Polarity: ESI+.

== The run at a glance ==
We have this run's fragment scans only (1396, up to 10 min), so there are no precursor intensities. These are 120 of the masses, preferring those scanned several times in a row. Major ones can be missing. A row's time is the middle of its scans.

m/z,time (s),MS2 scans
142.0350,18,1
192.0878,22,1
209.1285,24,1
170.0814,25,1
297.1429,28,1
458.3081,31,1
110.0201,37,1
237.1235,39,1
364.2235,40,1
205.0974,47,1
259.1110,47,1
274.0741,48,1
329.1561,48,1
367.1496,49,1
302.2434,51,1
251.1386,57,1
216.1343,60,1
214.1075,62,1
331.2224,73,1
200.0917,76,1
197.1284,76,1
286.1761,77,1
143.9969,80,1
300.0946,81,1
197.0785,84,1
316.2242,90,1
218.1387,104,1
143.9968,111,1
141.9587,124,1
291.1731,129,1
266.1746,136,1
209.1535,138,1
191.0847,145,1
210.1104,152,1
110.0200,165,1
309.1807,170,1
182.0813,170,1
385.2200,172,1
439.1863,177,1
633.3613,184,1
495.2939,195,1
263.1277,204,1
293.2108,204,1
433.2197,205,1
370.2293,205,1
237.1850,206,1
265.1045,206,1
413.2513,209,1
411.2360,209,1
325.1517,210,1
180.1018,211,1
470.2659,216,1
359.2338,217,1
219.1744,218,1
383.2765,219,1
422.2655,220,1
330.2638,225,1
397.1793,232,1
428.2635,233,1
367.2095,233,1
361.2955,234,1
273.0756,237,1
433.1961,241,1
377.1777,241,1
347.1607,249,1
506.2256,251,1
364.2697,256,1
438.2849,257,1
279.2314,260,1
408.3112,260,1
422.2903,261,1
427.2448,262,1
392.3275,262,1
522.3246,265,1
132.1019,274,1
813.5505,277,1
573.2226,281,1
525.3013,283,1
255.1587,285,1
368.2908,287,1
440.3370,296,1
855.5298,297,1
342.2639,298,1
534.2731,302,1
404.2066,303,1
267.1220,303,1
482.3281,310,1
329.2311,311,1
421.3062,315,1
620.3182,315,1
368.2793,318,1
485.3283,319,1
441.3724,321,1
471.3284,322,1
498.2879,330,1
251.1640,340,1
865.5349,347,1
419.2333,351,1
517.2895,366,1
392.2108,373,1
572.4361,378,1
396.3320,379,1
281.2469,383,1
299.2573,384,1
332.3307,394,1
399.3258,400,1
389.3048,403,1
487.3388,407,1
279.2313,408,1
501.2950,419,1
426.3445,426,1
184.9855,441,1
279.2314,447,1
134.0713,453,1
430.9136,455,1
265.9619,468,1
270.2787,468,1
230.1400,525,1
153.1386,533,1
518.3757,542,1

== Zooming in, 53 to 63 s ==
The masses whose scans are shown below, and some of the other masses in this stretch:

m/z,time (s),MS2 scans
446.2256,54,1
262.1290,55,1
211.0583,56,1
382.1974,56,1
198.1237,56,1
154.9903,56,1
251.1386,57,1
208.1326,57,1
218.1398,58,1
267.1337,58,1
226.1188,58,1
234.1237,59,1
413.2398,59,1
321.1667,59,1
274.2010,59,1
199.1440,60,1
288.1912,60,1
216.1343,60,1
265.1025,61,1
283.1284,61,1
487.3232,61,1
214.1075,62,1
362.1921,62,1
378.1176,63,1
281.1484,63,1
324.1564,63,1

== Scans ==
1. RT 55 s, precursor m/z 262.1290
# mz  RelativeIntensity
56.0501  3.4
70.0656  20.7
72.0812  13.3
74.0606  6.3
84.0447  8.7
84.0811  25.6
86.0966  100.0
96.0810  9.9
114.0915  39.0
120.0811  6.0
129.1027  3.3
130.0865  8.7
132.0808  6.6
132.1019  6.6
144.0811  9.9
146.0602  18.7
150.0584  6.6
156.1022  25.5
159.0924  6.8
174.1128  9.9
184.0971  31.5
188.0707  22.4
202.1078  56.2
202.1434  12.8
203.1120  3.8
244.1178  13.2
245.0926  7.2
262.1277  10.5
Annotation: Ion C11H20NO6+, likely [M+H]+ of C11H19NO6; structure open. Estimated probability 0.71.
Assigned peaks: 262.1277: precursor | 244.1178: C11H18NO5+ loss of H2O | 202.1078: C9H16NO4+ loss of C2H4O2 | 184.0971: C9H14NO3+ loss of C2H6O3 | 174.1128: C8H16NO3+ loss of C3H4O3 | 156.1022: C8H14NO2+ loss of C3H6O4 | 146.0602: C9H8NO+ | 144.0811: C10H10N+ | 132.1019: C6H14NO2+ loss of C5H6O4 | 132.0808: C9H10N+ | 130.0865: C6H12NO2+ loss of C5H8O4 | 120.0811: C8H10N+ | 114.0915: C6H12NO+ loss of C5H8O5 | 96.0810: C6H10N+ loss of C5H10O6 | 86.0966: C5H12N+ loss of C6H8O6 | 84.0811: C5H10N+ loss of C6H10O6 | 84.0447: C4H6NO+ loss of C7H14O5 | 74.0606: C3H8NO+ loss of C8H12O5 | 72.0812: C4H10N+ loss of C7H10O6 | 70.0656: C4H8N+ loss of C7H12O6

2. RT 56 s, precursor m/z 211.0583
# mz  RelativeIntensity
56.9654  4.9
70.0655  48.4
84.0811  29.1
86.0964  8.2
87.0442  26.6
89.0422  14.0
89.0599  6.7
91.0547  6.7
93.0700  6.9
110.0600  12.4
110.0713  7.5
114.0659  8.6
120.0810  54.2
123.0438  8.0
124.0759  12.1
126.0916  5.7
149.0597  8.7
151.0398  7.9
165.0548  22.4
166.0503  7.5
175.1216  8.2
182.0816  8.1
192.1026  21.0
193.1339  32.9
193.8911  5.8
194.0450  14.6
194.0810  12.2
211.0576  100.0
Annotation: Fragments with one fitting formula: 114.0659 C4H8N3O+, 93.0700 C7H9+, 89.0599 C4H9O2+, 87.0442 C4H7O2+.

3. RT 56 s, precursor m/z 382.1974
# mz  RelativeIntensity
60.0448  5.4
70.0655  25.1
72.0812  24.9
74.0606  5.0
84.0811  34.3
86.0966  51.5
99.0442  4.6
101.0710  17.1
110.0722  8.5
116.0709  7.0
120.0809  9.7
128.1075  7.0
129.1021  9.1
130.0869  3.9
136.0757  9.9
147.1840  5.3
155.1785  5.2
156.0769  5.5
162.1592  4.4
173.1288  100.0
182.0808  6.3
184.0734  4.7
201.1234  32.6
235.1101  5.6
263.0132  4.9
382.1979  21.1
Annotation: Ion C18H28N3O6+, likely [M+H]+ of C18H27N3O6; structure open. Estimated probability 0.97.
Assigned peaks: 382.1979: precursor | 201.1234: C9H17N2O3+ loss of C9H11NO3 | 182.0808: C9H12NO3+ | 173.1288: C8H17N2O2+ | 156.0769: C6H10N3O2+ | 136.0757: C8H10NO+ | 129.1021: C6H13N2O+ | 128.1075: C7H14NO+ | 120.0809: C8H10N+ | 116.0709: C5H10NO2+ | 110.0722: C5H8N3+ | 101.0710: C4H9N2O+ | 99.0442: C5H7O2+ | 86.0966: C5H12N+ | 84.0811: C5H10N+ | 74.0606: C3H8NO+ | 72.0812: C4H10N+ | 70.0655: C4H8N+ | 60.0448: C2H6NO+

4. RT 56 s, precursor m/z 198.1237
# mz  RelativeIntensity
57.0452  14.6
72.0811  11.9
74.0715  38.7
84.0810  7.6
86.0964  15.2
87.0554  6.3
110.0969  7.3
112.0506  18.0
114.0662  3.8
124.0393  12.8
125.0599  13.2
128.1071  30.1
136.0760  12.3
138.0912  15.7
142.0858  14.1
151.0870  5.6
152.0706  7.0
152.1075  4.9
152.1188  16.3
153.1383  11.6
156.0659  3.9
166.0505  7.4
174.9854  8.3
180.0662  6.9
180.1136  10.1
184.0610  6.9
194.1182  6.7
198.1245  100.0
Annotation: Ion C9H16N3O2+, likely [M+H]+ of C9H15N3O2; structure open. Estimated probability 0.82.
Assigned peaks: 198.1245: precursor | 180.1136: C9H14N3O+ loss of H2O | 152.1188: C8H14N3+ loss of CH2O2 | 152.0706: C8H10NO2+ loss of CH6N2 | 151.0870: C8H11N2O+ loss of CH5NO | 142.0858: C7H12NO2+ loss of C2H4N2 | 138.0912: C8H12NO+ loss of CH4N2O | 136.0760: C8H10NO+ loss of CH6N2O | 128.1071: C7H14NO+ loss of C2H2N2O | 125.0599: C7H9O2+ loss of C2H7N3 | 124.0393: C6H6NO2+ loss of C3H10N2 | 114.0662: C4H8N3O+ loss of C5H8O | 112.0506: C4H6N3O+ loss of C5H10O | 110.0969: C7H12N+ loss of C2H4N2O2 | 87.0554: C3H7N2O+ loss of C6H9NO | 86.0964: C5H12N+ loss of C4H4N2O2 | 84.0810: C5H10N+ loss of C4H6N2O2 | 72.0811: C4H10N+ loss of C5H6N2O2 | 57.0452: C2H5N2+ loss of C7H11NO2
Possible structures for C9H15N3O2 [M+H]+ (probability): 2-amino-5,5-diethyl-1-methylpyrimidine-4,6-dione, CCC1(CC)C(=O)N=C(N)N(C)C1=O 0.07 | 5,5-diethyl-2-methylimino-1,3-diazinane-4,6-dione, CCC1(CC)C(=O)NC(=NC)NC1=O 0.04 | not listed 0.89

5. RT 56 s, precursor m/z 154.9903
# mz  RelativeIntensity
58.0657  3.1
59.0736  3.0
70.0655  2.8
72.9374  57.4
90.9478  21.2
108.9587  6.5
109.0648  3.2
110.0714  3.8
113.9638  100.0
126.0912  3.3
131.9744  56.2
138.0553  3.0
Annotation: Reads as inorganic or metal-containing ion. Estimated probability 0.80.

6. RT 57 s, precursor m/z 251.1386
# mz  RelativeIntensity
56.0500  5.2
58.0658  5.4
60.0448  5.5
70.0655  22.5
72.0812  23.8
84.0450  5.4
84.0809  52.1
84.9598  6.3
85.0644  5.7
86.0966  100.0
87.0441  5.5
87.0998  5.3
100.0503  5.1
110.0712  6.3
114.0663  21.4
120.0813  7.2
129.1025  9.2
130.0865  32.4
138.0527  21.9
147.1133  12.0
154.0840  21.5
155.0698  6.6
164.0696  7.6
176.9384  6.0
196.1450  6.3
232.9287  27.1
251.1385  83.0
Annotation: Tentative composition C13H19N2O3+. This ion alone may not settle the call. Estimated probability 0.64.
Assigned peaks: 251.1385: precursor | 155.0698: C8H11O3+ loss of C5H8N2 | 147.1133: C6H15N2O2+ loss of C7H4O | 130.0865: C6H12NO2+ loss of C7H7NO | 129.1025: C6H13N2O+ loss of C7H6O2 | 120.0813: C8H10N+ loss of C5H9NO3 | 87.0441: C4H7O2+ loss of C9H12N2O | 86.0966: C5H12N+ loss of C8H7NO3 | 85.0644: C5H9O+ loss of C8H10N2O2 | 84.0809: C5H10N+ loss of C8H9NO3 | 84.0450: C4H6NO+ loss of C9H13NO2 | 72.0812: C4H10N+ loss of C9H9NO3 | 70.0655: C4H8N+ loss of C9H11NO3 | 60.0448: C2H6NO+ loss of C11H13NO2 | 58.0658: C3H8N+ loss of C10H11NO3 | 56.0500: C3H6N+ loss of C10H13NO3

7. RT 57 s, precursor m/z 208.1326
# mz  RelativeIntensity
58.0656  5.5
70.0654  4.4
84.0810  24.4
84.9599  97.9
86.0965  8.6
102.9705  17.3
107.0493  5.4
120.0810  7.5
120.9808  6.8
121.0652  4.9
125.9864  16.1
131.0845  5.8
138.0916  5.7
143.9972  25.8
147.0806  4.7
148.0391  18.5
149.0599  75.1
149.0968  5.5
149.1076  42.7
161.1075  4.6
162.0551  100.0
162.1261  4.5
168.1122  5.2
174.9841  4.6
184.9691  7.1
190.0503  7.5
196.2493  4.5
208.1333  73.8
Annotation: Tentative composition C12H18NO2+. Much of the strong signal is not assigned to this ion.

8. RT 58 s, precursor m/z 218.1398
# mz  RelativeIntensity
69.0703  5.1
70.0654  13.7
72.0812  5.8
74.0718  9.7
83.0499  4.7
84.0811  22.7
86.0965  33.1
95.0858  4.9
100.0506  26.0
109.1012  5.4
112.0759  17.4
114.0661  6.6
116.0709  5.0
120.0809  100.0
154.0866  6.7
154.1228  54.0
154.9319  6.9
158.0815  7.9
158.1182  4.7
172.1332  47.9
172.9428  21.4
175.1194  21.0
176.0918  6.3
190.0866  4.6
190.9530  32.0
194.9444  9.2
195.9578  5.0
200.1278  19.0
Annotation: Tentative composition C10H20NO4+. Estimated probability 0.88. Class: Carboxylic acids and derivatives. This scan alone may not settle the call.
Assigned peaks: 200.1278: C10H18NO3+ loss of H2O | 176.0918: C7H14NO4+ loss of C3H6 | 172.1332: C9H18NO2+ loss of CH2O2 | 158.1182: C8H16NO2+ loss of C2H4O2 | 158.0815: C7H12NO3+ loss of C3H8O | 154.1228: C9H16NO+ loss of CH2O2 + H2O | 154.0866: C8H12NO2+ | 120.0809: C8H10N+ | 116.0709: C5H10NO2+ loss of C5H10O2 | 112.0759: C6H10NO+ loss of C4H10O3 | 109.1012: C8H13+ loss of C2H7NO4 | 95.0858: C7H11+ loss of C3H9NO4 | 86.0965: C5H12N+ loss of C5H8O4 | 84.0811: C5H10N+ loss of C5H10O4 | 83.0499: C5H7O+ loss of C5H13NO3 | 72.0812: C4H10N+ loss of C6H10O4 | 70.0654: C4H8N+ loss of C6H12O4 | 69.0703: C5H9+ loss of C5H11NO4

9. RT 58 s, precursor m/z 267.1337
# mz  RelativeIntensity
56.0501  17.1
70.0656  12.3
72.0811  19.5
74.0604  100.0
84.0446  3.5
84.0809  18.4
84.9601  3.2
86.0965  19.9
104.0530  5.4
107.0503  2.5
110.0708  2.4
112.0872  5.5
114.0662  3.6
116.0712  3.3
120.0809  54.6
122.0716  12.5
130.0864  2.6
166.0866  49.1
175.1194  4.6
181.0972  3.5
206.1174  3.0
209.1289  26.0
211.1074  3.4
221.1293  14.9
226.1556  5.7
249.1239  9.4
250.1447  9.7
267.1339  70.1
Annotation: Level 3: C13H18N2O4 | [M+H]+ | H-Thr-Phe-OH or isomer | CC(O)C(N)C(=O)NC(Cc1ccccc1)C(=O)O.
Assigned peaks: 267.1339: precursor | 249.1239: C13H17N2O3+ loss of H2O | 221.1293: C12H17N2O2+ loss of CH2O2 | 166.0866: C9H12NO2+ loss of C4H7NO2 | 130.0864: C6H12NO2+ loss of C7H7NO2 | 120.0809: C8H10N+ loss of C5H9NO4 | 116.0712: C5H10NO2+ loss of C8H9NO2 | 86.0965: C5H12N+ loss of C8H7NO4 | 84.0809: C5H10N+ loss of C8H9NO4 | 84.0446: C4H6NO+ loss of C9H13NO3 | 74.0604: C3H8NO+ loss of C10H11NO3 | 72.0811: C4H10N+ loss of C9H9NO4 | 70.0656: C4H8N+ loss of C9H11NO4 | 56.0501: C3H6N+

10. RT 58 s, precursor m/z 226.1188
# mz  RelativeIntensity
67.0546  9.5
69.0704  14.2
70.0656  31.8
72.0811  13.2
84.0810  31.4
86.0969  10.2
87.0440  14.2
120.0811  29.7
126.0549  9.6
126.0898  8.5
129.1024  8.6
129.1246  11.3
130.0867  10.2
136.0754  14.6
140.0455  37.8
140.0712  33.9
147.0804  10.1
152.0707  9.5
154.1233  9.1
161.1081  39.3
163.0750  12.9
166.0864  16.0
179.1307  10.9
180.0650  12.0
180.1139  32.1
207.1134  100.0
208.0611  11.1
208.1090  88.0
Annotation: Neutral losses: H2O to 208.1090, CH2O2 to 180.1139. Fragments with one fitting formula: 154.1233 C9H16NO+, 152.0707 C8H10NO2+, 140.0712 C7H10NO2+, 140.0455 C5H6N3O2+, 130.0867 C6H12NO2+, 129.1024 C6H13N2O+, 120.0811 C8H10N+, 87.0440 C4H7O2+, 86.0969 C5H12N+, 84.0810 C5H10N+, 72.0811 C4H10N+, 70.0656 C4H8N+, 69.0704 C5H9+, 67.0546 C5H7+.

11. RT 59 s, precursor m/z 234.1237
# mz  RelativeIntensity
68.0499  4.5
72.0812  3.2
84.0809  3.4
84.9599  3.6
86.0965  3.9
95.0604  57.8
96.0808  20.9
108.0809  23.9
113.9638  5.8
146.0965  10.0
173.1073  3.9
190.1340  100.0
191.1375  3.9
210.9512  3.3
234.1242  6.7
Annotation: Tentative composition C12H16N3O2+. Estimated probability 0.59.
Assigned peaks: 234.1242: precursor | 190.1340: C11H16N3+ loss of CO2 | 146.0965: C10H12N+ loss of C2H4N2O2 | 108.0809: C7H10N+ loss of C5H6N2O2 | 96.0808: C6H10N+ loss of C6H6N2O2 | 95.0604: C5H7N2+ loss of C7H9NO2 | 68.0499: C4H6N+ loss of C8H10N2O2

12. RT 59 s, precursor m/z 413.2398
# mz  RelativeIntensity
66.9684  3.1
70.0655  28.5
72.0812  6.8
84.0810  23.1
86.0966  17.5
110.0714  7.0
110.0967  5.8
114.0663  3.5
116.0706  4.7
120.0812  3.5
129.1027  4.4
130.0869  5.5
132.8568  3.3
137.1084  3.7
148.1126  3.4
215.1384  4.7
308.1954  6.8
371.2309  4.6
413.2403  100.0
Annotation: Tentative composition C19H33N4O6+. This ion alone may not settle the call. Estimated probability 0.70.
Assigned peaks: 413.2403: precursor | 215.1384: C10H19N2O3+ loss of C9H14N2O3 | 148.1126: C10H14N+ | 137.1084: C8H13N2+ | 130.0869: C6H12NO2+ | 129.1027: C6H13N2O+ | 120.0812: C8H10N+ | 116.0706: C5H10NO2+ | 114.0663: C4H8N3O+ | 110.0967: C7H12N+ | 110.0714: C5H8N3+ | 86.0966: C5H12N+ | 84.0810: C5H10N+ | 72.0812: C4H10N+ | 70.0655: C4H8N+

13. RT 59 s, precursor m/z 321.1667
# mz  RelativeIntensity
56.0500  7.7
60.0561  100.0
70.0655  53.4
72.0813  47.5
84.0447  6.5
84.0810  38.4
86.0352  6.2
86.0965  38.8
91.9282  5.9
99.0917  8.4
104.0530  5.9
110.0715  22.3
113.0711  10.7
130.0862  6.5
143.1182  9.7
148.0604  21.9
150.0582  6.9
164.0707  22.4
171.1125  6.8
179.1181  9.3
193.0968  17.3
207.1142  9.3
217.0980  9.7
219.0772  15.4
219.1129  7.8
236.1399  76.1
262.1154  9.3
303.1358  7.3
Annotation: Fragments with one fitting formula: 143.1182 C7H15N2O+, 113.0711 C5H9N2O+, 99.0917 C5H11N2+, 86.0965 C5H12N+, 84.0810 C5H10N+, 84.0447 C4H6NO+, 72.0813 C4H10N+, 70.0655 C4H8N+, 56.0500 C3H6N+. Tentative formulas, best first: C14H21N6O3+, score 0.15.

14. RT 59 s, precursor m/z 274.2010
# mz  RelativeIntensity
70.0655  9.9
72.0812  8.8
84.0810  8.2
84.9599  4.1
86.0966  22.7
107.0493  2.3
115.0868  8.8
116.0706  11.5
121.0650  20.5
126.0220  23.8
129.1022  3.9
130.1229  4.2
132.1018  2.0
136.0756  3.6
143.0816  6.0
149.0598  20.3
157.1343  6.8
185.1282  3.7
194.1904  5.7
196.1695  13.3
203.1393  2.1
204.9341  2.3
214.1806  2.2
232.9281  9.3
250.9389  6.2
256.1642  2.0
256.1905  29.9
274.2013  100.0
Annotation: Ion C14H28NO4+, likely [M+H]+ of C14H27NO4; structure open. This scan alone may not settle the call. Estimated probability 0.74.
Assigned peaks: 274.2013: precursor | 256.1905: C14H26NO3+ loss of H2O | 214.1806: C12H24NO2+ loss of C2H4O2 | 196.1695: C12H22NO+ loss of C2H6O3 | 194.1904: C13H24N+ loss of CH4O4 | 149.0598: C9H9O2+ | 136.0756: C8H10NO+ | 132.1018: C6H14NO2+ loss of C8H14O2 | 130.1229: C7H16NO+ loss of C7H12O3 | 121.0650: C8H9O+ | 116.0706: C5H10NO2+ loss of C9H18O2 | 107.0493: C7H7O+ | 86.0966: C5H12N+ loss of C9H16O4 | 84.0810: C5H10N+ loss of C9H18O4 | 72.0812: C4H10N+ | 70.0655: C4H8N+

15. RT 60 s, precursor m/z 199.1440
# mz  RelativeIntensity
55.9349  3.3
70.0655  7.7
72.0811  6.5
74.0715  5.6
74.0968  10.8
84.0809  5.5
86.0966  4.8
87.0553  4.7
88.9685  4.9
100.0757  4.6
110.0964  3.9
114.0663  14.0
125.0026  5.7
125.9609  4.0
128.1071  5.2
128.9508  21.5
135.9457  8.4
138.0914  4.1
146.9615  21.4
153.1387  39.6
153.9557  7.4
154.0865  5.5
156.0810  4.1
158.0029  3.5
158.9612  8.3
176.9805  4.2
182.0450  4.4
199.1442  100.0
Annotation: Tentative composition C10H19N2O2+. This ion alone may not settle the call.

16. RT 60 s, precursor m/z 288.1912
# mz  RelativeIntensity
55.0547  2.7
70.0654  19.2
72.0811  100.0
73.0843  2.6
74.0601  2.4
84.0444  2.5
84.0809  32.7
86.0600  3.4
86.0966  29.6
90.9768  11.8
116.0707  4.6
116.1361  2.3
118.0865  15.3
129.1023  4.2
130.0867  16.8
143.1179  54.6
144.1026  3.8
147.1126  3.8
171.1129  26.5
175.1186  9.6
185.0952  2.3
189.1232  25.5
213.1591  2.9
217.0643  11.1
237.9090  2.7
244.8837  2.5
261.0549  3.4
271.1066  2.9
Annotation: [M+H]+ of C13H25N3O4; a weak lead is Val-Ala-Val, CC(NC(=O)C(N)C(C)C)C(=O)NC(C(=O)O)C(C)C or something close to it. Estimated probability 0.50.
Assigned peaks: 189.1232: C8H17N2O3+ loss of C5H9NO | 171.1129: C8H15N2O2+ loss of C5H11NO2 | 143.1179: C7H15N2O+ loss of C6H11NO3 | 130.0867: C6H12NO2+ loss of C7H14N2O2 | 129.1023: C6H13N2O+ loss of C7H13NO3 | 118.0865: C5H12NO2+ loss of C8H14N2O2 | 116.0707: C5H10NO2+ loss of C8H16N2O2 | 86.0966: C5H12N+ | 84.0809: C5H10N+ | 72.0811: C4H10N+ | 70.0654: C4H8N+

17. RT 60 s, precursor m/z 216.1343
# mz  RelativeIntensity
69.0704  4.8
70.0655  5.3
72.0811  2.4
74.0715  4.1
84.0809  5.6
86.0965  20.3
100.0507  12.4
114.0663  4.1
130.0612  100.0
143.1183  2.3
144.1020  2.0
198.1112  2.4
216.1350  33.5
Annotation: The ion is C9H18N3O3+. This ion alone may not settle the call. Estimated probability 0.92.
Assigned peaks: 216.1350: precursor | 130.0612: C4H8N3O2+ loss of C5H10O | 114.0663: C4H8N3O+ loss of C5H10O2 | 100.0507: C3H6N3O+ loss of C6H12O2 | 86.0965: C5H12N+ loss of C4H6N2O3 | 84.0809: C5H10N+ loss of C4H8N2O3 | 70.0655: C4H8N+ loss of C5H10N2O3 | 69.0704: C5H9+ loss of C4H9N3O3

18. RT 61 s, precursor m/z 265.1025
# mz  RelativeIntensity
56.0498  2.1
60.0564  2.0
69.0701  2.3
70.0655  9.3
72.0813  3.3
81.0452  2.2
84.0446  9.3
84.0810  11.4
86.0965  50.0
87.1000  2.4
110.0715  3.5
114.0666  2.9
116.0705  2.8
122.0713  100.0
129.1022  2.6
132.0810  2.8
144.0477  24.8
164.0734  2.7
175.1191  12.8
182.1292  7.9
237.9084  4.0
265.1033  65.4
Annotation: Fragments with one fitting formula: 122.0713 C6H8N3+, 86.0965 C5H12N+, 84.0810 C5H10N+, 84.0446 C4H6NO+, 70.0655 C4H8N+.

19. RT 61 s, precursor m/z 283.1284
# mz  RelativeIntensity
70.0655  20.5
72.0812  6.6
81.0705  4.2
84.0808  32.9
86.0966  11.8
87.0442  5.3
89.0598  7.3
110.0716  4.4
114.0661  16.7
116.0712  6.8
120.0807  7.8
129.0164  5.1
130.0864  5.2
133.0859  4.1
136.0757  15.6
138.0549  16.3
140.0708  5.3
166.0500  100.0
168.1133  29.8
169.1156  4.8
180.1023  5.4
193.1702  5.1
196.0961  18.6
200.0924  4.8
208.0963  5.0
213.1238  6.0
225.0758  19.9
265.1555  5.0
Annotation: Ion C13H19N2O5+, likely [M+H]+ of C13H18N2O5; structure open. Estimated probability 0.82. Class: Carboxylic acids and derivatives.
Assigned peaks: 225.0758: C11H13O5+ loss of C2H6N2 | 213.1238: C10H17N2O3+ loss of C3H2O2 | 208.0963: C11H14NO3+ loss of C2H5NO2 | 200.0924: C9H14NO4+ loss of C4H5NO | 196.0961: C10H14NO3+ loss of C3H5NO2 | 180.1023: C10H14NO2+ loss of C3H5NO3 | 166.0500: C8H8NO3+ loss of C5H11NO2 | 140.0708: C7H10NO2+ loss of C6H9NO3 | 138.0549: C7H8NO2+ loss of C6H11NO3 | 136.0757: C8H10NO+ loss of C5H9NO4 | 133.0859: C6H13O3+ loss of C7H6N2O2 | 130.0864: C6H12NO2+ loss of C7H7NO3 | 120.0807: C8H10N+ loss of C5H9NO5 | 116.0712: C5H10NO2+ loss of C8H9NO3 | 89.0598: C4H9O2+ loss of C9H10N2O3 | 87.0442: C4H7O2+ loss of C9H12N2O3 | 86.0966: C5H12N+ loss of C8H7NO5 | 84.0808: C5H10N+ loss of C8H9NO5 | 81.0705: C6H9+ | 72.0812: C4H10N+ | 70.0655: C4H8N+
Possible structures for C13H18N2O5 [M+H]+ (probability): Cc1cc(O)cc(=O)n1CC(=O)NC(C(=O)O)C(C)C 0.24 | not listed 0.76

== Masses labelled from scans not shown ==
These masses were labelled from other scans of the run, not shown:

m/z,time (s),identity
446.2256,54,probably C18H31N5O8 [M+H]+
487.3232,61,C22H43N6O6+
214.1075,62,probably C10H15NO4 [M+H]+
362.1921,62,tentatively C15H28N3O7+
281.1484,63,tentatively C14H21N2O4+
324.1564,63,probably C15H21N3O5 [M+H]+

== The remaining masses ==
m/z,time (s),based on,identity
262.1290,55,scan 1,probably C11H19NO6 [M+H]+
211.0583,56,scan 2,no label
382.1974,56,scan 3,probably C18H27N3O6 [M+H]+
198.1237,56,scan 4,probably C9H15N3O2 [M+H]+
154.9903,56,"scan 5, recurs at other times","probably an inorganic or metal-containing ion (perhaps background, or a peak's tail)"
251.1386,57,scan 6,tentatively C13H19N2O3+
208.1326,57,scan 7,tentatively C12H18NO2+ (the spectrum may be mixed)
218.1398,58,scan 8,tentatively C10H20NO4+
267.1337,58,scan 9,"tentatively H-Thr-Phe-OH or an isomer, C13H18N2O4 [M+H]+"
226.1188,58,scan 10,no label
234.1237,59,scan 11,tentatively C12H16N3O2+
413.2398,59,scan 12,tentatively C19H33N4O6+
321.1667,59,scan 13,no label
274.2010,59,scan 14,probably C14H27NO4 [M+H]+
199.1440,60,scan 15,tentatively C10H19N2O2+
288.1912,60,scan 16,"tentatively Val-Ala-Val or an isomer, C13H25N3O4 [M+H]+"
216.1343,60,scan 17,probably C9H18N3O3+
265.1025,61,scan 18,no label
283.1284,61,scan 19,probably C13H18N2O5 [M+H]+
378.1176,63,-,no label